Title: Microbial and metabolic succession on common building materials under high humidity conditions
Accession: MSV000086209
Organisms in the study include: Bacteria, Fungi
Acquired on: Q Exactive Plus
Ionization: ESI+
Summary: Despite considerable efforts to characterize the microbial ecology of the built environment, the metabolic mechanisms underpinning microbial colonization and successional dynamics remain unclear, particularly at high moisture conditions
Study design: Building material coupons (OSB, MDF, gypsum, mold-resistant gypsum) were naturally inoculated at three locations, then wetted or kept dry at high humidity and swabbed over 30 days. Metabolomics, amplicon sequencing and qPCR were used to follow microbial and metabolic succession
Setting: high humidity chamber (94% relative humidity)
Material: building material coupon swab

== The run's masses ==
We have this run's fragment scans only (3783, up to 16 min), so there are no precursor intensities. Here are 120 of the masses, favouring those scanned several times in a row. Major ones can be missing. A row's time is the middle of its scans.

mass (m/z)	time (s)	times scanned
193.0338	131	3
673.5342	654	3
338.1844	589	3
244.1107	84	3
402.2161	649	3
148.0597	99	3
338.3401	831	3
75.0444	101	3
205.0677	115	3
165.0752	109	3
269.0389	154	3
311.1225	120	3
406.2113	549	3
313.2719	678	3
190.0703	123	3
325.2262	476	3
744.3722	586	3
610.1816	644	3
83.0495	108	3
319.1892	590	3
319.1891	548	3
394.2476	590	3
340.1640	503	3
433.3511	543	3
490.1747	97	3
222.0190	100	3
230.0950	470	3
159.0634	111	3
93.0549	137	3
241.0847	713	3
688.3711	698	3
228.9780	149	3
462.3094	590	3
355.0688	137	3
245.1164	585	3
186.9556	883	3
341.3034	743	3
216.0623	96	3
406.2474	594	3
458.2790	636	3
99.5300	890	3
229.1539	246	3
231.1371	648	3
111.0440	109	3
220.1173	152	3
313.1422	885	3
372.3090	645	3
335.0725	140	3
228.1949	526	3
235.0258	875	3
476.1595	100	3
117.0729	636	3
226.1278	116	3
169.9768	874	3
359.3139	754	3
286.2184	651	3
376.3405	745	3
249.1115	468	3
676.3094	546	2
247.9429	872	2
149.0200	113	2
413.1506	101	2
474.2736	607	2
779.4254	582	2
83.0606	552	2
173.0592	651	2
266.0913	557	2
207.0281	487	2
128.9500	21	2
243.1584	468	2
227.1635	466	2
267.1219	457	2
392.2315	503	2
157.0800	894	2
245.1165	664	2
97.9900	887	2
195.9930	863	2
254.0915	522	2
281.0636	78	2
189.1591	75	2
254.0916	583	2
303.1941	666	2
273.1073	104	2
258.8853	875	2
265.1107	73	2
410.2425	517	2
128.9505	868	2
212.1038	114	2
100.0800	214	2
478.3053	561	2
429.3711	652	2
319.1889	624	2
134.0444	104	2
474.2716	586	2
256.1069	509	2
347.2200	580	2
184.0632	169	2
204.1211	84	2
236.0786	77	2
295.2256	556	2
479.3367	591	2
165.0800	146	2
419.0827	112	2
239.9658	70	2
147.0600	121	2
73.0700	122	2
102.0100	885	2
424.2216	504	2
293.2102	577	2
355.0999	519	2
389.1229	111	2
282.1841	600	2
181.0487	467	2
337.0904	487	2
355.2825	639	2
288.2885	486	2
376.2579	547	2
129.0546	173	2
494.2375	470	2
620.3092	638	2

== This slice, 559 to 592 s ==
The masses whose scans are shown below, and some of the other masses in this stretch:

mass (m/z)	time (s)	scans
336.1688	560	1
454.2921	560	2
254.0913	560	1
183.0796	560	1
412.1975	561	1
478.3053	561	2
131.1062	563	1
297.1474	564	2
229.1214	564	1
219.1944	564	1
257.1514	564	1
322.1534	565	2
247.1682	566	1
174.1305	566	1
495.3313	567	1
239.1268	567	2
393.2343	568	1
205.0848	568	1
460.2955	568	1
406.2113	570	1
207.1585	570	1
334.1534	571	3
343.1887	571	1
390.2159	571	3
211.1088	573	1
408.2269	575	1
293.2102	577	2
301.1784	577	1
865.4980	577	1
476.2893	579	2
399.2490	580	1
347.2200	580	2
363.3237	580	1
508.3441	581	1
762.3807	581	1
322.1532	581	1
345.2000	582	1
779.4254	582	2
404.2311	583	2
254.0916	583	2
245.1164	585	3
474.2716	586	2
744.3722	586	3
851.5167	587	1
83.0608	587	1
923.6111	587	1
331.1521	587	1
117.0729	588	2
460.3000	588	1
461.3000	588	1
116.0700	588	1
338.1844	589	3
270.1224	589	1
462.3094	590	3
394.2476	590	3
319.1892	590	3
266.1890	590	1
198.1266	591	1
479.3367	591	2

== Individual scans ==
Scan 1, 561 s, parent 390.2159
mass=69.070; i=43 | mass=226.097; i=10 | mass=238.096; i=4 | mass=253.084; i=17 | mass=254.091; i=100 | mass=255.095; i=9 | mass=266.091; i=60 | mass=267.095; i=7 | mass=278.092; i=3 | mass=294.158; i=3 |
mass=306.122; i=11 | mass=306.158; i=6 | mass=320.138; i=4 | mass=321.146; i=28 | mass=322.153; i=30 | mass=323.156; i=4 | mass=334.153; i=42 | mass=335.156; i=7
Likely formula C24H27N3O2 ([M+H]+, ion C24H28N3O2+). (p = 1.00). Likely class: Indoles and derivatives.
Possible structures for C24H27N3O2 [M+H]+ (probability):
  C=CC(C)(C)c1[nH]c2c(CC=C(C)C)cccc2c1C=c1nc(O)c(=C)[nH]c1=O: 0.12
  C=CC(C)(C)c1[nH]c2cc(CC=C(C)C)ccc2c1C=c1nc(O)c(=C)nc1O: 0.10
  C=CC(C)(C)c1[nH]c2ccc(CC=C(C)C)cc2c1C=c1nc(O)c(=C)[nH]c1=O: 0.07
  something else: 0.71

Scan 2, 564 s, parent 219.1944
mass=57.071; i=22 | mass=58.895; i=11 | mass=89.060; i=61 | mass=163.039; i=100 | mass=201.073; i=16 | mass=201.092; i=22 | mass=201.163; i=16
Ion formula probably C12H27O3+.

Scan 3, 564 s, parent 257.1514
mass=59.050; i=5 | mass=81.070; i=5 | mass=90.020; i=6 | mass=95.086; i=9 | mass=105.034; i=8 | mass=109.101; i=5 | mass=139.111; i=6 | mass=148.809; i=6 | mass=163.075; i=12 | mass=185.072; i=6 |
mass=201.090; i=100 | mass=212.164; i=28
Neutral losses: C4H8 to 201.090. Ion formula probably C17H21O2+. A better scan would help confirm this. (p = 0.82).
Possible structures for C17H20O2 [M+H]+ (probability):
  3-phenyladamantane-1-carboxylic acid, O=C(O)C12CC3CC(C1)CC(c1ccccc1)(C3)C2: 0.09
  (1-phenyl-2-adamantyl) formate, O=COC1C2CC3CC(C2)CC1(c1ccccc1)C3: 0.04
  something else: 0.87

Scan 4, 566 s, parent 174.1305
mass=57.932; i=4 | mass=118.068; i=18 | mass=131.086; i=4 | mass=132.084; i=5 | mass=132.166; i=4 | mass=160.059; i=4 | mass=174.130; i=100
Neutral losses: C3H6 to 132.084, C4H8 to 118.068. Likely formula C9H19NS ([M+H]+, ion C9H20NS+). (p = 0.86)

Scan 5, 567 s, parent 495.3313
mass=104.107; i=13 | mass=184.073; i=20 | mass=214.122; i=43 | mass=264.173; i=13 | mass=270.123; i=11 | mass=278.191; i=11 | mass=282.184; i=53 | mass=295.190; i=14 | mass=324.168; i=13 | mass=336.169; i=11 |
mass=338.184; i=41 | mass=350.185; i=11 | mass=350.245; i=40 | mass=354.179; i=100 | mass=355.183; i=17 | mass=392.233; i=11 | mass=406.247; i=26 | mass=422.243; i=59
Ion formula C29H43N4O3+; adduct and structure open. (p = 0.98)

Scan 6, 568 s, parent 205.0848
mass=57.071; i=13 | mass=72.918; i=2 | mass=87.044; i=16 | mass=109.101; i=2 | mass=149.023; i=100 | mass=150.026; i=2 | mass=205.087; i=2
Ion formula C12H13O3+; adduct and structure open. (p = 1.00)

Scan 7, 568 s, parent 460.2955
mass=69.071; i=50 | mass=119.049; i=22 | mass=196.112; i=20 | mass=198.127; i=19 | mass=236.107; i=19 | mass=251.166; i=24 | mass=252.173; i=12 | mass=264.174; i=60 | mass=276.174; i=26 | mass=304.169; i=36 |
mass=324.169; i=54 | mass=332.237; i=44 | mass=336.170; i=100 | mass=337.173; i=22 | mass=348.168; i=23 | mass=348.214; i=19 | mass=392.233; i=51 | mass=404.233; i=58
Likely formula C29H37N3O2 ([M+H]+, ion C29H38N3O2+). (p = 0.99).
Possible structures for C29H37N3O2 [M+H]+ (probability):
  Cristatin A, C=CC(C)(C)c1[nH]c2c(CC=C(C)C)c(CC=C(C)C)ccc2c1C=C1NC(=O)C(C)NC1=O: 0.14
  C=CC(C)(C)c1[nH]c2c(C=CC(=C)C)cc(CC=C(C)C)cc2c1CC1N=C(O)C(C)N=C1O (in silico): 0.10
  something else: 0.76

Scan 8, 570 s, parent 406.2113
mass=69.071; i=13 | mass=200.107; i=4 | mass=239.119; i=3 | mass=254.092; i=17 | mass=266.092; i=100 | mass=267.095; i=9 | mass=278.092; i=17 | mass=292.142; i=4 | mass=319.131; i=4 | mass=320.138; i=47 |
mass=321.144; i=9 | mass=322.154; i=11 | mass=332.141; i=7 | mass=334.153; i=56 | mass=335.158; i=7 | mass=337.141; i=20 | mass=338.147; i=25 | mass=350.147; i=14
Likely formula C24H27N3O3 ([M+H]+, ion C24H28N3O3+). (p = 0.98). Likely class: Indoles and derivatives.
Possible structures for C24H27N3O3 [M+H]+ (probability):
  C=CC(C)(C)c1[nH]c2ccc(CC3OC3(C)C)cc2c1C=c1[nH]c(=O)c(=C)[nH]c1=O: 0.08
  C=CC(C)(C)c1[nH]c2ccc(CC(O)C(=C)C)cc2c1C=c1[nH]c(=O)c(=C)[nH]c1=O (in silico): 0.04
  something else: 0.88

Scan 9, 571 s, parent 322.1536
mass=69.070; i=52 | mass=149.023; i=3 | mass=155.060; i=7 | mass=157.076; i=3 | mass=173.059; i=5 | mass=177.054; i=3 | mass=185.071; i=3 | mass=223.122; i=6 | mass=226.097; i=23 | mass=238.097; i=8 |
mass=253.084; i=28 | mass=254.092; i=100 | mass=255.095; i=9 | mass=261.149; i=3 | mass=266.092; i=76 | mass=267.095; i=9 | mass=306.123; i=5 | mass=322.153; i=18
Ion formula C19H20N3O2+; adduct and structure open. (p = 1.00) Likely class: Indoles and derivatives.

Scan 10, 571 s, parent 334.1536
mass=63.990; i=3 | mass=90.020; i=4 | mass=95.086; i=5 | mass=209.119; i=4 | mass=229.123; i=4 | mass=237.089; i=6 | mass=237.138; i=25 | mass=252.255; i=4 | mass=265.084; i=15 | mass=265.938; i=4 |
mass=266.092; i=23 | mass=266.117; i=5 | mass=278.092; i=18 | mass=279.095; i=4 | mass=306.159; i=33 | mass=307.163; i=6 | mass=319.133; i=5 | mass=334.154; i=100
Ion formula C20H20N3O2+; adduct and structure open. May be an in-source fragment. (p = 0.97)

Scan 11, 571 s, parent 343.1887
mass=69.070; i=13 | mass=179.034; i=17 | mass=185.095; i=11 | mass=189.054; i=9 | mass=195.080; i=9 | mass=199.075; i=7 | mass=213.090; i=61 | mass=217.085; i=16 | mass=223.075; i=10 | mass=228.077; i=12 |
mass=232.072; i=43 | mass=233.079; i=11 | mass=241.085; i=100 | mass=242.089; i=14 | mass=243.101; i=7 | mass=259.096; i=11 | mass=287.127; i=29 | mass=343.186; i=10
Ion formula C21H27O4+; adduct and structure open. (p = 0.94)

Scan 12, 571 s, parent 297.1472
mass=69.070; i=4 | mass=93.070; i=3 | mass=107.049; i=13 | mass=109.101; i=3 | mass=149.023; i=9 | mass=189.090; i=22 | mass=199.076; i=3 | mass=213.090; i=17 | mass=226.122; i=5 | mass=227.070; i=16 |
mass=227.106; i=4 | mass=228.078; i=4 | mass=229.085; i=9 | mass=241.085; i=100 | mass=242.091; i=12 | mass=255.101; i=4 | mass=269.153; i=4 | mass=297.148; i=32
Ion formula C19H21O3+; adduct and structure open. (p = 1.00)

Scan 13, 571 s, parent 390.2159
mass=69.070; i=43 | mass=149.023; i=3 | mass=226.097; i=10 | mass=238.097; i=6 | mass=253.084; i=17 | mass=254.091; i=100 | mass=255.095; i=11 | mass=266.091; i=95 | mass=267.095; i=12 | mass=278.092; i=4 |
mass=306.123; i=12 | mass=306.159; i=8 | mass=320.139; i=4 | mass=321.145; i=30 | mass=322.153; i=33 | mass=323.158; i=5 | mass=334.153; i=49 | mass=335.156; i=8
Likely formula C24H27N3O2 ([M+H]+, ion C24H28N3O2+). (p = 0.95). Likely class: Indoles and derivatives.
Possible structures for C24H27N3O2 [M+H]+ (probability):
  C=CC(C)(C)c1[nH]c2ccc(CC=C(C)C)cc2c1C=c1nc(O)c(=C)[nH]c1=O: 0.08
  C=CC(C)(C)c1[nH]c2c(CC=C(C)C)cccc2c1C=c1nc(O)c(=C)[nH]c1=O: 0.06
  C=CC(C)(C)c1[nH]c2cc(CC=C(C)C)ccc2c1C=c1nc(O)c(=C)nc1O: 0.06
  something else: 0.80

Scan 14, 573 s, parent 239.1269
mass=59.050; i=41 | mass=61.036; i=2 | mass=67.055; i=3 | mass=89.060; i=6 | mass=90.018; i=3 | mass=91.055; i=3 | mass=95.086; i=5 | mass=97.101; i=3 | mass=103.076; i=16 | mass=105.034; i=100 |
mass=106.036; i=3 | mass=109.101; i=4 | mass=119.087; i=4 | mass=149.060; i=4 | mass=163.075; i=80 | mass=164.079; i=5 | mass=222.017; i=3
Likely formula C13H18O4 ([M+H]+, ion C13H19O4+). (p = 0.99).
Possible structures for C13H18O4 [M+H]+ (probability):
  2-[2-(2-methoxyethoxy)ethoxy]-1-phenylethanone, COCCOCCOCC(=O)c1ccccc1: 0.14
  1-(2-hydroxypropoxy)propan-2-yl benzoate, CC(O)COCC(C)OC(=O)c1ccccc1: 0.09
  something else: 0.77

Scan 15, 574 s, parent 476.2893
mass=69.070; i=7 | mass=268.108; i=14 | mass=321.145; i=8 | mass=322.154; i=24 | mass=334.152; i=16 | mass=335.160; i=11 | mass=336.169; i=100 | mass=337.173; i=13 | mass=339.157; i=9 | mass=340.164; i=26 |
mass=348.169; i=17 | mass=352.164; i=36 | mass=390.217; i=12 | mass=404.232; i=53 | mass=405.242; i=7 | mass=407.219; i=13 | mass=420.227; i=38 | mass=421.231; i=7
Likely formula C29H37N3O3 ([M+H]+, ion C29H38N3O3+). (p = 0.98)

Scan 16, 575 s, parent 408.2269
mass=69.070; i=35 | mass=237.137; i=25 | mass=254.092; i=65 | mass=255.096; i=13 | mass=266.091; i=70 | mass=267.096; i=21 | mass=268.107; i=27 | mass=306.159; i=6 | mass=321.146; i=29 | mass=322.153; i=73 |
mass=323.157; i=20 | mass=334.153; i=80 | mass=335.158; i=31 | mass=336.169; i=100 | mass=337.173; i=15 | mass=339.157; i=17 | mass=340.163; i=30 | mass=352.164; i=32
Neutral losses: C4H8 to 352.164. Ion formula probably C24H30N3O3+. (p = 0.59).
Possible structures for C24H29N3O3 [M+H]+ (probability):
  Variecolorin M, C=CC(C)(C)c1[nH]c2c(CC=C(C)CO)cccc2c1C=C1NC(=O)C(C)NC1=O: 0.18
  something else: 0.82

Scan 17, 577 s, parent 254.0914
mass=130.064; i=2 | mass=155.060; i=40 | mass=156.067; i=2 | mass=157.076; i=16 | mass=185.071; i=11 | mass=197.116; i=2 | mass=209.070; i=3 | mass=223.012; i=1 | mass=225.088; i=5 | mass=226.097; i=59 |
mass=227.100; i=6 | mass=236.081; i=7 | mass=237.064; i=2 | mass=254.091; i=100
Ion formula C14H12N3O2+; adduct and structure open. (p = 1.00)

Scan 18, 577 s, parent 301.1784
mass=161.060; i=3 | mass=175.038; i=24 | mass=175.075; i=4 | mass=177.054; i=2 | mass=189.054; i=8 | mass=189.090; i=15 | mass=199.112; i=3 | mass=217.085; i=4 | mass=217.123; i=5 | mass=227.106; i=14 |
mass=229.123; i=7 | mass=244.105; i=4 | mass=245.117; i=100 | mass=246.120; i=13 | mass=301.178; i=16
Neutral losses: C4H8 to 245.117. [M+H]+ of C19H24O3; a weak lead is CCCC=CC=Cc1c(O)cc(C=CC(C)C)c(O)c1C=O or something close to it. (p = 0.62).
Possible structures for C19H24O3 [M+H]+ (probability):
  CCCC=CC=Cc1c(O)cc(C=CC(C)C)c(O)c1C=O: 0.33
  something else: 0.67

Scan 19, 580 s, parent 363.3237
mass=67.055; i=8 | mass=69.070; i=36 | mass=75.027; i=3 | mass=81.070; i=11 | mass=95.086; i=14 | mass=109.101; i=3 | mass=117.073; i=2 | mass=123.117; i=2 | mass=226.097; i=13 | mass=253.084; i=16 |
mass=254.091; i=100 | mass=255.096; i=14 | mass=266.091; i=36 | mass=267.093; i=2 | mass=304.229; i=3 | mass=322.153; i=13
Ion formula probably C24H43O2+. A better scan would help confirm this. Some main peaks are unassigned, so the spectrum may be mixed.

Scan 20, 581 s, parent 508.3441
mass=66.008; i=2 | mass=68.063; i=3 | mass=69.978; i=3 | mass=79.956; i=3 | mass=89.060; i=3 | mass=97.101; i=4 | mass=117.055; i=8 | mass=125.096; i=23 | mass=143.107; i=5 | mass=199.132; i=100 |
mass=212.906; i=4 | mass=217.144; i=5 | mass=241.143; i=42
By mass alone: 125.096 C8H13O+, 117.055 C5H9O3+. Tentative formulas, best first: C29H50NO4S+, score 0.65; C25H50NO9+, score 0.15. If right, neutral C29H49NO4S, [M+H]+. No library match.

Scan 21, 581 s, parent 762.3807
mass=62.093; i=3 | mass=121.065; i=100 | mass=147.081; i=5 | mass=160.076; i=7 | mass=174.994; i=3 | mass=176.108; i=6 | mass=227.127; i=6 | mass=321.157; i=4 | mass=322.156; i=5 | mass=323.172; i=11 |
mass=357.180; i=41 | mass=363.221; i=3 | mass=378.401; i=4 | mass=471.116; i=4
Ion formula probably C44H52N5O7+. (p = 0.62)

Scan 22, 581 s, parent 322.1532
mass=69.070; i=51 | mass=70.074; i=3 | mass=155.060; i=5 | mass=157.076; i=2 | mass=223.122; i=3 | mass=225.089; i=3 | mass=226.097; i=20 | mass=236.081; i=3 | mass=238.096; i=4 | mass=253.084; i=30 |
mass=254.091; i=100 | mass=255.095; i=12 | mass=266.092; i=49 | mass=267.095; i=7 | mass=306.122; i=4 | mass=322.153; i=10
Ion formula C19H20N3O2+; adduct and structure open. (p = 1.00) Likely class: Indoles and derivatives.

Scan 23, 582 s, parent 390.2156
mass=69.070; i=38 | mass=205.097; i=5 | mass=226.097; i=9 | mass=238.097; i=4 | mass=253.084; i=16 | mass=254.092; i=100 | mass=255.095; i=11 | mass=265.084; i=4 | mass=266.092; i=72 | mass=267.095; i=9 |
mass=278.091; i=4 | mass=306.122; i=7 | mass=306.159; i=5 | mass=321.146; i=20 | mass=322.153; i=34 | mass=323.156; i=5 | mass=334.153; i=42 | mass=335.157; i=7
Likely formula C24H27N3O2 ([M+H]+, ion C24H28N3O2+). (p = 1.00). Likely class: Indoles and derivatives.
Possible structures for C24H27N3O2 [M+H]+ (probability):
  C=CC(C)(C)c1[nH]c2c(CC=C(C)C)cccc2c1C=c1nc(O)c(=C)[nH]c1=O: 0.12
  C=CC(C)(C)c1[nH]c2cc(CC=C(C)C)ccc2c1C=c1nc(O)c(=C)nc1O: 0.10
  C=CC(C)(C)c1[nH]c2ccc(CC=C(C)C)cc2c1C=c1nc(O)c(=C)[nH]c1=O: 0.07
  something else: 0.71

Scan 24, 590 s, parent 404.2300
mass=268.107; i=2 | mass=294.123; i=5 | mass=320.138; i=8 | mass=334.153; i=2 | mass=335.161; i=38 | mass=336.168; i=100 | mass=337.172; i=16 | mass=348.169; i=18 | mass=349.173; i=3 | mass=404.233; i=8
Neutral losses: C4H8 to 348.169, C5H8 to 336.168. Formula: undetermined. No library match.

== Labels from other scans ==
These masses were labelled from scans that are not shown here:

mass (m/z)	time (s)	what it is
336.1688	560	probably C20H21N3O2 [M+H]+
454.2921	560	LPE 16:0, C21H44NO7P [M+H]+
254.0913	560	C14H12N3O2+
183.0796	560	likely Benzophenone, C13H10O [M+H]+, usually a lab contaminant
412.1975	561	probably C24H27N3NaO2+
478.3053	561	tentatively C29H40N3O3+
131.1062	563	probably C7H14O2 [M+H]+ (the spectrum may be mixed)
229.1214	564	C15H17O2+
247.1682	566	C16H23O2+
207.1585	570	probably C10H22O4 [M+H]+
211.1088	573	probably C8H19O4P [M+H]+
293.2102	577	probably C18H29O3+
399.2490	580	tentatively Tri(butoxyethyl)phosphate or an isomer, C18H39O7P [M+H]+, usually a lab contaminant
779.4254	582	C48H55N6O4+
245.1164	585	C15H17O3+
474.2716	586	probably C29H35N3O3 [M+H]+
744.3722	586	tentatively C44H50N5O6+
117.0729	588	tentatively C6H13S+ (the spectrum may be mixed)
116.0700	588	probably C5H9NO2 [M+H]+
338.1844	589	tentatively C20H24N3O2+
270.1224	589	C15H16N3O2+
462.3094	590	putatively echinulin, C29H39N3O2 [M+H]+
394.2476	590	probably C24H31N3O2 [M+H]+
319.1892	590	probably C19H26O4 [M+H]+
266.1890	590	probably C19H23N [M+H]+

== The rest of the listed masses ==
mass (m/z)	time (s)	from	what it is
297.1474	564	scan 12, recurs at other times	C19H21O3+ (perhaps background, or a peak's tail)
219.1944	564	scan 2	tentatively C12H27O3+
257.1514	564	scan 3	tentatively C17H21O2+
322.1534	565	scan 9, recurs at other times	C19H20N3O2+ (perhaps background, or a peak's tail)
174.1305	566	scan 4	probably C9H19NS [M+H]+
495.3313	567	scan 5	C29H43N4O3+
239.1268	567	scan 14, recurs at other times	probably C13H18O4 [M+H]+ (perhaps background, or a peak's tail)
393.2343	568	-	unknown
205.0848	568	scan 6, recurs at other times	C12H13O3+ (perhaps background, or a peak's tail)
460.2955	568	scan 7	probably C29H37N3O2 [M+H]+
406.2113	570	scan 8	probably C24H27N3O3 [M+H]+
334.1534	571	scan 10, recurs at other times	probably C20H20N3O2+ (perhaps background, or a peak's tail)
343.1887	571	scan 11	C21H27O4+
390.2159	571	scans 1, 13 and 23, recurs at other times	probably C24H27N3O2 [M+H]+ (perhaps background, or a peak's tail)
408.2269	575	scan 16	tentatively C24H30N3O3+
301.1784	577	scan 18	tentatively CCCC=CC=Cc1c(O)cc(C=CC(C)C)c(O)c1C=O or an isomer, C19H24O3 [M+H]+
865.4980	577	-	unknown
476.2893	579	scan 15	probably C29H37N3O3 [M+H]+
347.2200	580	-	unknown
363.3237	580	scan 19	tentatively C24H43O2+ (the spectrum may be mixed)
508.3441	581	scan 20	unknown
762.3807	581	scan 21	tentatively C44H52N5O7+
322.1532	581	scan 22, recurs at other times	C19H20N3O2+ (perhaps background, or a peak's tail)
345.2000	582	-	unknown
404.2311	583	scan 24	unknown
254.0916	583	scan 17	C14H12N3O2+
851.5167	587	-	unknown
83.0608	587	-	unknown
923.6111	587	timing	probably [2M+H]+ of the molecule that gives 462.3094 (putatively echinulin)
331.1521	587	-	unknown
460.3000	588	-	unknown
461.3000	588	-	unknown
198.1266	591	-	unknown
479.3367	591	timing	probably [M+NH4]+ of the molecule that gives 462.3094 (putatively echinulin)

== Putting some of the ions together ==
- At 590 s, 3 masses probably come from one molecule, putatively echinulin (C29H39N3O2): 462.3094 [M+H]+, 479.3367 [M+NH4]+ and 923.6111 [2M+H]+.